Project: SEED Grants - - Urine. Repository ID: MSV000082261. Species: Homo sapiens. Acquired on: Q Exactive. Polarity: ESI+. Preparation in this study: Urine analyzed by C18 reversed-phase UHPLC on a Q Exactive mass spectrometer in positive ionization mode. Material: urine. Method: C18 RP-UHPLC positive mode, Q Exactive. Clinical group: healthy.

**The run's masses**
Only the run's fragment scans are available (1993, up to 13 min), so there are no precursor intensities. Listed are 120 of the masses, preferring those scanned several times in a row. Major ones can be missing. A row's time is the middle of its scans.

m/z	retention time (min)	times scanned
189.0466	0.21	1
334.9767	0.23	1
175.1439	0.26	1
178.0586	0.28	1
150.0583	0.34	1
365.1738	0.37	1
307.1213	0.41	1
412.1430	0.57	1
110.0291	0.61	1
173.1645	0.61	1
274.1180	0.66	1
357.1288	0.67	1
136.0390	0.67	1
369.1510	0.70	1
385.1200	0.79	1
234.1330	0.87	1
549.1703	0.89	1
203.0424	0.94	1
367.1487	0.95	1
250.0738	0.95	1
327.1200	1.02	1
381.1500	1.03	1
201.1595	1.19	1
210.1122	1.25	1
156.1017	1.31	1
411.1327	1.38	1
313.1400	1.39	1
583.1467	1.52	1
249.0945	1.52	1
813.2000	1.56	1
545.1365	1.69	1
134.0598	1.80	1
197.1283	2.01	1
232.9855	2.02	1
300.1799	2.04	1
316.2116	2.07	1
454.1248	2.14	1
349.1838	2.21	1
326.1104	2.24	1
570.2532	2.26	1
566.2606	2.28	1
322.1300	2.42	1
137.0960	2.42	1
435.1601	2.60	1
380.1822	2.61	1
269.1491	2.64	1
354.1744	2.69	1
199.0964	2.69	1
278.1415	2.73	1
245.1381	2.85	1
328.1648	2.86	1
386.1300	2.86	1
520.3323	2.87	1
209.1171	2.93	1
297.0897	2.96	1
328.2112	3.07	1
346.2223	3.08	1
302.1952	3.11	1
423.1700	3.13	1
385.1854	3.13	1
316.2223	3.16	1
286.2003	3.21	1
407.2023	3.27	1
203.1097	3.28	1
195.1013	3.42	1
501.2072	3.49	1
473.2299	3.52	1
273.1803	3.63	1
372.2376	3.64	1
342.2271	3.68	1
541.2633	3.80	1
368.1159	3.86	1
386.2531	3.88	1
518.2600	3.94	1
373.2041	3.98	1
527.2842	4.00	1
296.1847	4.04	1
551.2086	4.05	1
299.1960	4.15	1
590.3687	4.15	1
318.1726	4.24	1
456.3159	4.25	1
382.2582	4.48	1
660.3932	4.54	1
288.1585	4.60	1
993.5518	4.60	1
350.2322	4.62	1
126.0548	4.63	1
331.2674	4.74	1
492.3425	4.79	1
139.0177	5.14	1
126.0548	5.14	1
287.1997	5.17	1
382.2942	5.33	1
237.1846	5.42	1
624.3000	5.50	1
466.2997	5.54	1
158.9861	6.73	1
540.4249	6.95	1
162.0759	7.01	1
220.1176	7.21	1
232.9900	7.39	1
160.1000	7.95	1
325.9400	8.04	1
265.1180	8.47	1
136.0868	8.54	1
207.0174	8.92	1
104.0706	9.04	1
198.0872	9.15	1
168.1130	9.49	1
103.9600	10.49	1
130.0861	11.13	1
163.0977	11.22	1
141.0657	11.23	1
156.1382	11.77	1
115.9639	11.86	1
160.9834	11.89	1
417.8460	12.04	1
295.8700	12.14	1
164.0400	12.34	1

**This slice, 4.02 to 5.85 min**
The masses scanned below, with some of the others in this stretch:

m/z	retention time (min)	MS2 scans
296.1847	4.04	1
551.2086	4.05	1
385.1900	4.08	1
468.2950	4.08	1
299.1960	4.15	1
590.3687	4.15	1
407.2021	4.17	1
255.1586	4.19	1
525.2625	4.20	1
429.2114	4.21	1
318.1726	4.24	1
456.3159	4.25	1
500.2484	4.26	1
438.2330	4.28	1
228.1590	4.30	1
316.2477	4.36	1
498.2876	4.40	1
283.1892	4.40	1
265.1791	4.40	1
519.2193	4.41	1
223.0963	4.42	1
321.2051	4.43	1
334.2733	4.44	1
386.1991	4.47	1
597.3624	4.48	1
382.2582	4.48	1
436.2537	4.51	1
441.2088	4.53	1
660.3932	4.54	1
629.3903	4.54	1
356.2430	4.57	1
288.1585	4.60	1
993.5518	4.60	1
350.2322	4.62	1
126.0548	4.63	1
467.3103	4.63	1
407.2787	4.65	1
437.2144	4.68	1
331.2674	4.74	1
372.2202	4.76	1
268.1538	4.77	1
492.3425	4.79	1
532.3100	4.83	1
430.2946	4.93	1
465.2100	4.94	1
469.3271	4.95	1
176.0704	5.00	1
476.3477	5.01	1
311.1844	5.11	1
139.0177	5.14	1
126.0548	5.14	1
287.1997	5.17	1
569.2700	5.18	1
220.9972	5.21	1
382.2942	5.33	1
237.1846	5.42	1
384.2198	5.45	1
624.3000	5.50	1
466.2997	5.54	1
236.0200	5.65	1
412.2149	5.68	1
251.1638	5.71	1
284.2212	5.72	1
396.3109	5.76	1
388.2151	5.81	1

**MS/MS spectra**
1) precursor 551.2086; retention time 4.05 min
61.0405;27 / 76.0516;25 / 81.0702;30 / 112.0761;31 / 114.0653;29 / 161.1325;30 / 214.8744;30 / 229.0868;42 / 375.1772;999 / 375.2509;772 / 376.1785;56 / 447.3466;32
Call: C25H36NaO12+; most likely C25H36O12 as [M+Na]+. No structure assigned. Confidence 0.73.

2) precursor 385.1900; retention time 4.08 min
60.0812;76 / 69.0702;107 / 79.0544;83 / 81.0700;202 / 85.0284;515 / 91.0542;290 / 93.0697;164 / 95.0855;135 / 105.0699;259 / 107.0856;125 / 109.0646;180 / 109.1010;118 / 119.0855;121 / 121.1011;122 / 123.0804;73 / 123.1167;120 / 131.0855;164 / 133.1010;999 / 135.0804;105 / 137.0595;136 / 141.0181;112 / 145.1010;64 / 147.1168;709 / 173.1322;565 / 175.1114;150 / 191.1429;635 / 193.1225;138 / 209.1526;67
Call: Tentative formulas, best first: C25H25N2O2+ 0.49. Small ions: 173.1322 C13H17+, 147.1168 C11H15+, 133.1010 C10H13+, 91.0542 C7H7+, 85.0284 C4H5O2+. Possible markers: 91.0542 (benzyl or tropylium), 85.0284 (the acylcarnitine marker).

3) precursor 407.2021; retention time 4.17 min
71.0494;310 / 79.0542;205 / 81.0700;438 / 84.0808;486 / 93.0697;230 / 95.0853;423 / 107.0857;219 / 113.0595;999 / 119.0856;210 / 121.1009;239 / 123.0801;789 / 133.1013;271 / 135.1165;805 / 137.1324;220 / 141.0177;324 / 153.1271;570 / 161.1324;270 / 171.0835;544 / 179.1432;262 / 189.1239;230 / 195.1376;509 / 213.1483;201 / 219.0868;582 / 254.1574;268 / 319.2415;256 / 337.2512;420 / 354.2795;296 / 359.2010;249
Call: C18H35N2O4S2+; most likely C18H34N2O4S2 as [M+H]+. No structure assigned. Confidence 0.84. Class: Carboxylic acids and derivatives. A better scan would help confirm this.
Structure candidates for C18H34N2O4S2 [M+H]+, most likely first:
CSCCC(CCCCC(=O)NCCCCC(NC(C)=O)C(=O)O)SC (in silico), p=10%
none of these, p=90%

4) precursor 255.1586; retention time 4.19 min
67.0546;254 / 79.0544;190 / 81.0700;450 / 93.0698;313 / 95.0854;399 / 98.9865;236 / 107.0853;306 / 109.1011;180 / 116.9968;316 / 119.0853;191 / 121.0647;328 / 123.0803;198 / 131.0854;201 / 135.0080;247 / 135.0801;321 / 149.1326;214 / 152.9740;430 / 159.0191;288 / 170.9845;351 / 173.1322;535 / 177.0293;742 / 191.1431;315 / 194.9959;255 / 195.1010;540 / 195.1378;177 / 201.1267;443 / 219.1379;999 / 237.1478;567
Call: Probably FA 14:3;O2, C14H22O4, as [M+H]+. Confidence 0.78.

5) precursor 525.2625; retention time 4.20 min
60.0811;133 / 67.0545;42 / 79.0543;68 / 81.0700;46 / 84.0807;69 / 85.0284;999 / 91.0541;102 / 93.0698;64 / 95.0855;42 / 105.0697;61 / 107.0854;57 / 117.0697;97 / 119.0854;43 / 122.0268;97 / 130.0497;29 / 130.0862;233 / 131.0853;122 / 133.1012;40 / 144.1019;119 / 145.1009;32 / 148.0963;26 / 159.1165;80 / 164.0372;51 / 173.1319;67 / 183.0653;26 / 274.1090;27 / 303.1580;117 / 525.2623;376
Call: Tentative formulas, best first: C26H41N2O7S+ 0.51. Small ions: 144.1019 C7H14NO2+, 131.0853 C10H11+, 130.0862 C6H12NO2+, 85.0284 C4H5O2+, 60.0811 C3H10N+. Possible markers: 85.0284 (the acylcarnitine marker).

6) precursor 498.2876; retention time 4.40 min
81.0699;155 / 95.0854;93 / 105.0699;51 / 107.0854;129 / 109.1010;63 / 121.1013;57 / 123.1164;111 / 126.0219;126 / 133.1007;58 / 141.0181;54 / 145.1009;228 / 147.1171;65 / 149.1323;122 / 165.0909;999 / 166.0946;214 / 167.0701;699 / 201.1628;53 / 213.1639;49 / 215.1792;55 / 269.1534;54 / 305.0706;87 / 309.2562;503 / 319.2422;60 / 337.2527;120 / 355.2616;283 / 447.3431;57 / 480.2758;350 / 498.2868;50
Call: The ion is C26H44NO6S+. Confidence 0.98. Class: Steroids and steroid derivatives.

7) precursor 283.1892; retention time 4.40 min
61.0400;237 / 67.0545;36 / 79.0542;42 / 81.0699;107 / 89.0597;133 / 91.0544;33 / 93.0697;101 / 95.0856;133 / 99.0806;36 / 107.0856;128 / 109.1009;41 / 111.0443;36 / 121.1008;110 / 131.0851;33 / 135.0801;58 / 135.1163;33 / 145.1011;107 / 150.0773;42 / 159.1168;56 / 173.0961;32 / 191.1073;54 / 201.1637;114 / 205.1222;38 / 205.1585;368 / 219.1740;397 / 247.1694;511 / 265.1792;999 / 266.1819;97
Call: The ion is C16H27O4+. Confidence 1.00.

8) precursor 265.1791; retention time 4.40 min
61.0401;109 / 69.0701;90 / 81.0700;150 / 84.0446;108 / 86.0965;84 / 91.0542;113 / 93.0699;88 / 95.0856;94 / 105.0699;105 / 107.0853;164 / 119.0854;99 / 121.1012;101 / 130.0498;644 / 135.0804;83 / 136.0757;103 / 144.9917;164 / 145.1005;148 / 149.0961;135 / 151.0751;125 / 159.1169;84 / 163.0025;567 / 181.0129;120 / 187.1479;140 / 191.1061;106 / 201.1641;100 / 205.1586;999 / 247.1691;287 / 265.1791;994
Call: The ion is C16H25O3+. Confidence 0.94.

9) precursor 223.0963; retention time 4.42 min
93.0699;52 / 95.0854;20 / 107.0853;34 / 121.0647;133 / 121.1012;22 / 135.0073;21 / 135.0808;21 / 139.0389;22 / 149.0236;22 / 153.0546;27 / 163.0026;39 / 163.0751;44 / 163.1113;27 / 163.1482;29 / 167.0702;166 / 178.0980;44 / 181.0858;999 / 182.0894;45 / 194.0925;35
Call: C12H15O4+; most likely C12H14O4 as [M+H]+. No structure assigned. Confidence 0.82.

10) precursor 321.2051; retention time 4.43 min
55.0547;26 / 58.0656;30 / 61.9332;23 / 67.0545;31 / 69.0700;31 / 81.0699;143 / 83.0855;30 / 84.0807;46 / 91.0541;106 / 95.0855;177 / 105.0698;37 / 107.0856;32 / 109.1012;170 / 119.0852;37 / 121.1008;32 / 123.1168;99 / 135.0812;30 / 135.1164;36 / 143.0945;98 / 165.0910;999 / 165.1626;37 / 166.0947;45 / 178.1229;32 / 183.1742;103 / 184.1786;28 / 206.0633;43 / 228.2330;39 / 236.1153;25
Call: C19H29O4+; most likely C19H28O4 as [M+H]+. No structure assigned. Confidence 0.93. Class: Benzopyrans.

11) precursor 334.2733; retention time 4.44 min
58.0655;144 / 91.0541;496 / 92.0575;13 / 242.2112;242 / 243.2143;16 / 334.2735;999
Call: C21H36NO2+; most likely C21H36NO2 as [M]+. No structure assigned. Confidence 0.98. Class: Benzene and substituted derivatives.
Structure candidates for C21H36NO2 [M]+, most likely first:
C[N+](C)(CCCCCCCCCCCC(=O)O)Cc1ccccc1 (in silico), p=20%
none of these, p=80%

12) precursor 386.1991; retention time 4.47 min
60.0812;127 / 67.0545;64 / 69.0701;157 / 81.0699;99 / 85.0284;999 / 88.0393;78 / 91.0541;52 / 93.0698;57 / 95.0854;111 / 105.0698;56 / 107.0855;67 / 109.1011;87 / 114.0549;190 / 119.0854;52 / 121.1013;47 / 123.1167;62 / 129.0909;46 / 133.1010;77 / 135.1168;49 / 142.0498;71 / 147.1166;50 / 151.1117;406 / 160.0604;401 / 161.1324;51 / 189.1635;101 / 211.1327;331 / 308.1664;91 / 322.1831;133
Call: Best ion formula, uncertain: C19H32NO5S+. Confidence 0.81.

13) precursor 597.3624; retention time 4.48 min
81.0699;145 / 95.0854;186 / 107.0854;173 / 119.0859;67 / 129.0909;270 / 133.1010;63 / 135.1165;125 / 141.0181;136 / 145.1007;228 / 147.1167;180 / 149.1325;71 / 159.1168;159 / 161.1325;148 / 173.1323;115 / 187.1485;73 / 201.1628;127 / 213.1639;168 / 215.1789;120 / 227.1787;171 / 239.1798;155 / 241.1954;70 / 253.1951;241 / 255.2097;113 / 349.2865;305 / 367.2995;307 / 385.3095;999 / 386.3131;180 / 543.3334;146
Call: The ion is C32H53O10+. Confidence 1.00. Class: Steroids and steroid derivatives.

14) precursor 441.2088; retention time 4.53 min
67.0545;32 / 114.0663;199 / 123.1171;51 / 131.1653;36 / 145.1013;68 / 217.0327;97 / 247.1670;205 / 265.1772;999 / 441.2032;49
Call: C20H34NaO9+; most likely C20H34O9 as [M+Na]+. No structure assigned. Confidence 0.94.

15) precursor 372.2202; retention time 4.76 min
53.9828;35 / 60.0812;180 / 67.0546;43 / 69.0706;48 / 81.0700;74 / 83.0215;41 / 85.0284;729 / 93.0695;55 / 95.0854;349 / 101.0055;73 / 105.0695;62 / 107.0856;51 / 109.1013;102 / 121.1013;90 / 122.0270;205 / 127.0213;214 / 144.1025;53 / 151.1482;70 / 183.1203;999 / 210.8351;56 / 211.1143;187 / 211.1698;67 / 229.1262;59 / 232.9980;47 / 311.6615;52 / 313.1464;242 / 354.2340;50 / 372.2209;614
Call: Tentative formulas, best first: C19H34NO4S+ 0.87. Top candidate: [M+H]+ of C19H33NO4S. Losses from the precursor: C3H9N to 313.1464. Small ions: 121.1013 C9H13+, 109.1013 C8H13+, 95.0854 C7H11+, 85.0284 C4H5O2+, 60.0812 C3H10N+. Possible markers: 85.0284 (the acylcarnitine marker).

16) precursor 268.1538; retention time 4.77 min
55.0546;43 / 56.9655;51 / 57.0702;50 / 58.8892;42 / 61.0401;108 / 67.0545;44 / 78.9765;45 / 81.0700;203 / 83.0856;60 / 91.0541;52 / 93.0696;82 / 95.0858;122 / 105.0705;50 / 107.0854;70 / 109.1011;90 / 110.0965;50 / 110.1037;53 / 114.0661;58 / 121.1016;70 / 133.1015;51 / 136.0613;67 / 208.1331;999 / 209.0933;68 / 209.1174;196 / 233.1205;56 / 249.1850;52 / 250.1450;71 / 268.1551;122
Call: C14H22NO4+; most likely C14H21NO4 as [M+H]+. No structure assigned. Confidence 0.71.

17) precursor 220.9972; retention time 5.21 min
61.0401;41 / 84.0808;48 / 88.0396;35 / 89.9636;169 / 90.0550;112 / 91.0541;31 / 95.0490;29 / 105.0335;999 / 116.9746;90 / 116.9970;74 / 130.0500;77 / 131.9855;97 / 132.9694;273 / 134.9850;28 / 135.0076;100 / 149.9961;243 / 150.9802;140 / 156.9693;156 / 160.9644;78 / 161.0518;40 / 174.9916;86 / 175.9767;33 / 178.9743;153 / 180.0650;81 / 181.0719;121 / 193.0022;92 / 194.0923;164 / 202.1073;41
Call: Probably not a sample metabolite as such: iron adduct ion, FeC3H9N4O4+. A better scan would help confirm this. Confidence 0.77.

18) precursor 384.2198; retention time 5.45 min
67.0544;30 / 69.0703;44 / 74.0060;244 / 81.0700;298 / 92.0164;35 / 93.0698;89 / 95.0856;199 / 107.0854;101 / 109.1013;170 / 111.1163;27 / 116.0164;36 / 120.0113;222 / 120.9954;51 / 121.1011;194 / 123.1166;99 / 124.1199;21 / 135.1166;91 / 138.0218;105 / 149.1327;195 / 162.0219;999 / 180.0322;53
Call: The ion is C20H34NO4S+. Confidence 0.98.

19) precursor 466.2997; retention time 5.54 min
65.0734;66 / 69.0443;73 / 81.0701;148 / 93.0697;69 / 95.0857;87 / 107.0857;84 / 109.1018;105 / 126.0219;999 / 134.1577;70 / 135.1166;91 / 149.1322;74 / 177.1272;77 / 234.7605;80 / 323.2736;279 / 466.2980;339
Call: Taurolithocholic acid, CC(CCC(=O)NCCS(=O)(=O)O)C1CCC2C3CCC4CC(O)CCC4(C)C3CCC12C or a close isomer (C26H45NO5S, [M+H-H2O]+). Confidence 0.95. Class: Steroids and steroid derivatives.
Structure candidates for C26H45NO5S [M+H-H2O]+, most likely first:
Taurolithocholic acid, CC(CCC(=O)NCCS(=O)(=O)O)C1CCC2C3CCC4CC(O)CCC4(C)C3CCC12C, p=47%
CC(CCC(=O)NCCS(=O)(=O)O)C1CCC2C3CCC4CC(O)CCC4(C)C3CC(C)C12, p=3%
none of these, p=50%

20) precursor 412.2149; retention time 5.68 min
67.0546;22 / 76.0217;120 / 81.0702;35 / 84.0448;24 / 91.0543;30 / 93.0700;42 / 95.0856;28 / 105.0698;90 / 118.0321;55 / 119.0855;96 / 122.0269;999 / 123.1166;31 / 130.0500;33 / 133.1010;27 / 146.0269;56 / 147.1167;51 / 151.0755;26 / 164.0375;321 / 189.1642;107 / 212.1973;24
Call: C21H34NO5S+; most likely C21H33NO5S as [M+H]+. No structure assigned. Confidence 0.93. Class: Carboxylic acids and derivatives.
Structure candidates for C21H33NO5S [M+H]+, most likely first:
CCCCCCCC=CC=CC=CC(CC(=O)O)SCC(NC(C)=O)C(=O)O (in silico), p=14%
CCCCCC=CC=CC=CC(CCCC(=O)O)SCC(NC(C)=O)C(=O)O (in silico), p=3%
none of these, p=83%

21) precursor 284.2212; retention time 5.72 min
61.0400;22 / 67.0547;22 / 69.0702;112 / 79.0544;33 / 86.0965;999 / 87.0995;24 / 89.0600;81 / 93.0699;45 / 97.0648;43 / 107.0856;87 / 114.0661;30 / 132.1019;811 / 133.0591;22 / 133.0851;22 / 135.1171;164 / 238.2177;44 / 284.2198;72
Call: C16H30NO3+; most likely C16H29NO3 as [M+H]+. No structure assigned. Confidence 0.73. Class: Carboxylic acids and derivatives.

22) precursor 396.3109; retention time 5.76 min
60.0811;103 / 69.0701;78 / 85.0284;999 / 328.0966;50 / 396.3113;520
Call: The ion is C23H42NO4+. Confidence 1.00. Class: Fatty Acyls.

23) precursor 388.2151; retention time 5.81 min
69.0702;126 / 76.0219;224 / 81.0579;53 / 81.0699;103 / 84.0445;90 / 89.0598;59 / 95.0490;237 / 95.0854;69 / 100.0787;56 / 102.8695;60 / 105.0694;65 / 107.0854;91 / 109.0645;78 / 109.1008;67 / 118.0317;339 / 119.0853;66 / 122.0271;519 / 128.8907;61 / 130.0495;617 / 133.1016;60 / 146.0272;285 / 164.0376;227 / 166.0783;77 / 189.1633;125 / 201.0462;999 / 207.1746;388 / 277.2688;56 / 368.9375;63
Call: C19H34NO5S+; most likely C19H33NO5S as [M+H]+. No structure assigned. Confidence 0.85. Class: Carboxylic acids and derivatives.
Structure candidates for C19H33NO5S [M+H]+, most likely first:
CCCCCCCCCC=CC(CC(=O)O)SCC(NC(C)=O)C(=O)O (in silico), p=9%
CCCCCCCCCC1CC(SCC(NC(C)=O)C(=O)O)CC(=O)O1 (in silico), p=3%
none of these, p=88%

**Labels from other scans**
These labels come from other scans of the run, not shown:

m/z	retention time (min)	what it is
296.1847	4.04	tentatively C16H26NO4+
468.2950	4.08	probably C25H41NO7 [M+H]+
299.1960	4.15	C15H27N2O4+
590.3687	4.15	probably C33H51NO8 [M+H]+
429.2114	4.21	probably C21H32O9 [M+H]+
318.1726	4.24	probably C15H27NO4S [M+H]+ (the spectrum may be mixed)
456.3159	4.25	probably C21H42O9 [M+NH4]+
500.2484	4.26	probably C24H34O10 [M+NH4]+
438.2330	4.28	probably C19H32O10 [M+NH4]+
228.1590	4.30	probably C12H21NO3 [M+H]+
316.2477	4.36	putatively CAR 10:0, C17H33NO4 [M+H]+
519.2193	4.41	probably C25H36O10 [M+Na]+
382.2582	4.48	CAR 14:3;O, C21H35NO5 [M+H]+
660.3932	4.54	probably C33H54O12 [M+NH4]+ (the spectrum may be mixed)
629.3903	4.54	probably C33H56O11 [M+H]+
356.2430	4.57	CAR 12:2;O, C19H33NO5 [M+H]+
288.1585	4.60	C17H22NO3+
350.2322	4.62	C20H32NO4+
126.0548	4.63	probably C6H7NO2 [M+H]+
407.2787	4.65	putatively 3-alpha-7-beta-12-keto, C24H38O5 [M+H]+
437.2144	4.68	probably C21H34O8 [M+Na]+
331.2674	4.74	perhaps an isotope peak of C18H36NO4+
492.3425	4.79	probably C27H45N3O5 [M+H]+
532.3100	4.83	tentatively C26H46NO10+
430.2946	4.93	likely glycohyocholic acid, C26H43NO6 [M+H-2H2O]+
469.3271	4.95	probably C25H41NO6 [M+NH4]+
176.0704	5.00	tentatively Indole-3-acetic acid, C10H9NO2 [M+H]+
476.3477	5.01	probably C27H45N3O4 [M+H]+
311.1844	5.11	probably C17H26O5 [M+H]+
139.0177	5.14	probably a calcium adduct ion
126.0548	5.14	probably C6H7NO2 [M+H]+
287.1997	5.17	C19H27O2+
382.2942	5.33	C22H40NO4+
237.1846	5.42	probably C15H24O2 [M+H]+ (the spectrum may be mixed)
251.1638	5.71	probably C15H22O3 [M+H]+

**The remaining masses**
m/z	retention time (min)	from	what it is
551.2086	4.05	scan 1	probably C25H36O12 [M+Na]+
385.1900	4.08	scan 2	not assigned
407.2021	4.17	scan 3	probably C18H34N2O4S2 [M+H]+
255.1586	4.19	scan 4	likely FA 14:3;O2, C14H22O4 [M+H]+
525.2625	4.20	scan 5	not assigned
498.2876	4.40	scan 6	C26H44NO6S+
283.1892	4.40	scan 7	C16H27O4+
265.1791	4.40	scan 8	C16H25O3+
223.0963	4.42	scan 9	probably C12H14O4 [M+H]+
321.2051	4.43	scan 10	probably C19H28O4 [M+H]+
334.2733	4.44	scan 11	probably C21H36NO2 [M]+
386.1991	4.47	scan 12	tentatively C19H32NO5S+
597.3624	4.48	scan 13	C32H53O10+
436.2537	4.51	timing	probably [M+NH4]+ of the molecule that gives 441.2088 (C20H34O9)
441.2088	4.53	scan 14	probably C20H34O9 [M+Na]+
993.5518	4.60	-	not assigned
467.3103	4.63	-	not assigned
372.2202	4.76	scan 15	not assigned
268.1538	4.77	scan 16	probably C14H21NO4 [M+H]+
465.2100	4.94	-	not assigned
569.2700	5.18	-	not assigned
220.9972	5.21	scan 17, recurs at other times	probably an iron adduct ion (perhaps background, or a peak's tail)
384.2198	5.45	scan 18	C20H34NO4S+
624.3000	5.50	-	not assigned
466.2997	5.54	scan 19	Taurolithocholic acid or an isomer, C26H45NO5S [M+H-H2O]+
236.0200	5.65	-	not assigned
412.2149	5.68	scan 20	probably C21H33NO5S [M+H]+
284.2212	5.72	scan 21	probably C16H29NO3 [M+H]+
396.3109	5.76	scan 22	C23H42NO4+
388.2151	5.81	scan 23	probably C19H33NO5S [M+H]+

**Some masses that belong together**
- At 4.53 min, 2 masses probably come from one molecule, C20H34O9: 441.2088 [M+Na]+ and 436.2537 [M+NH4]+.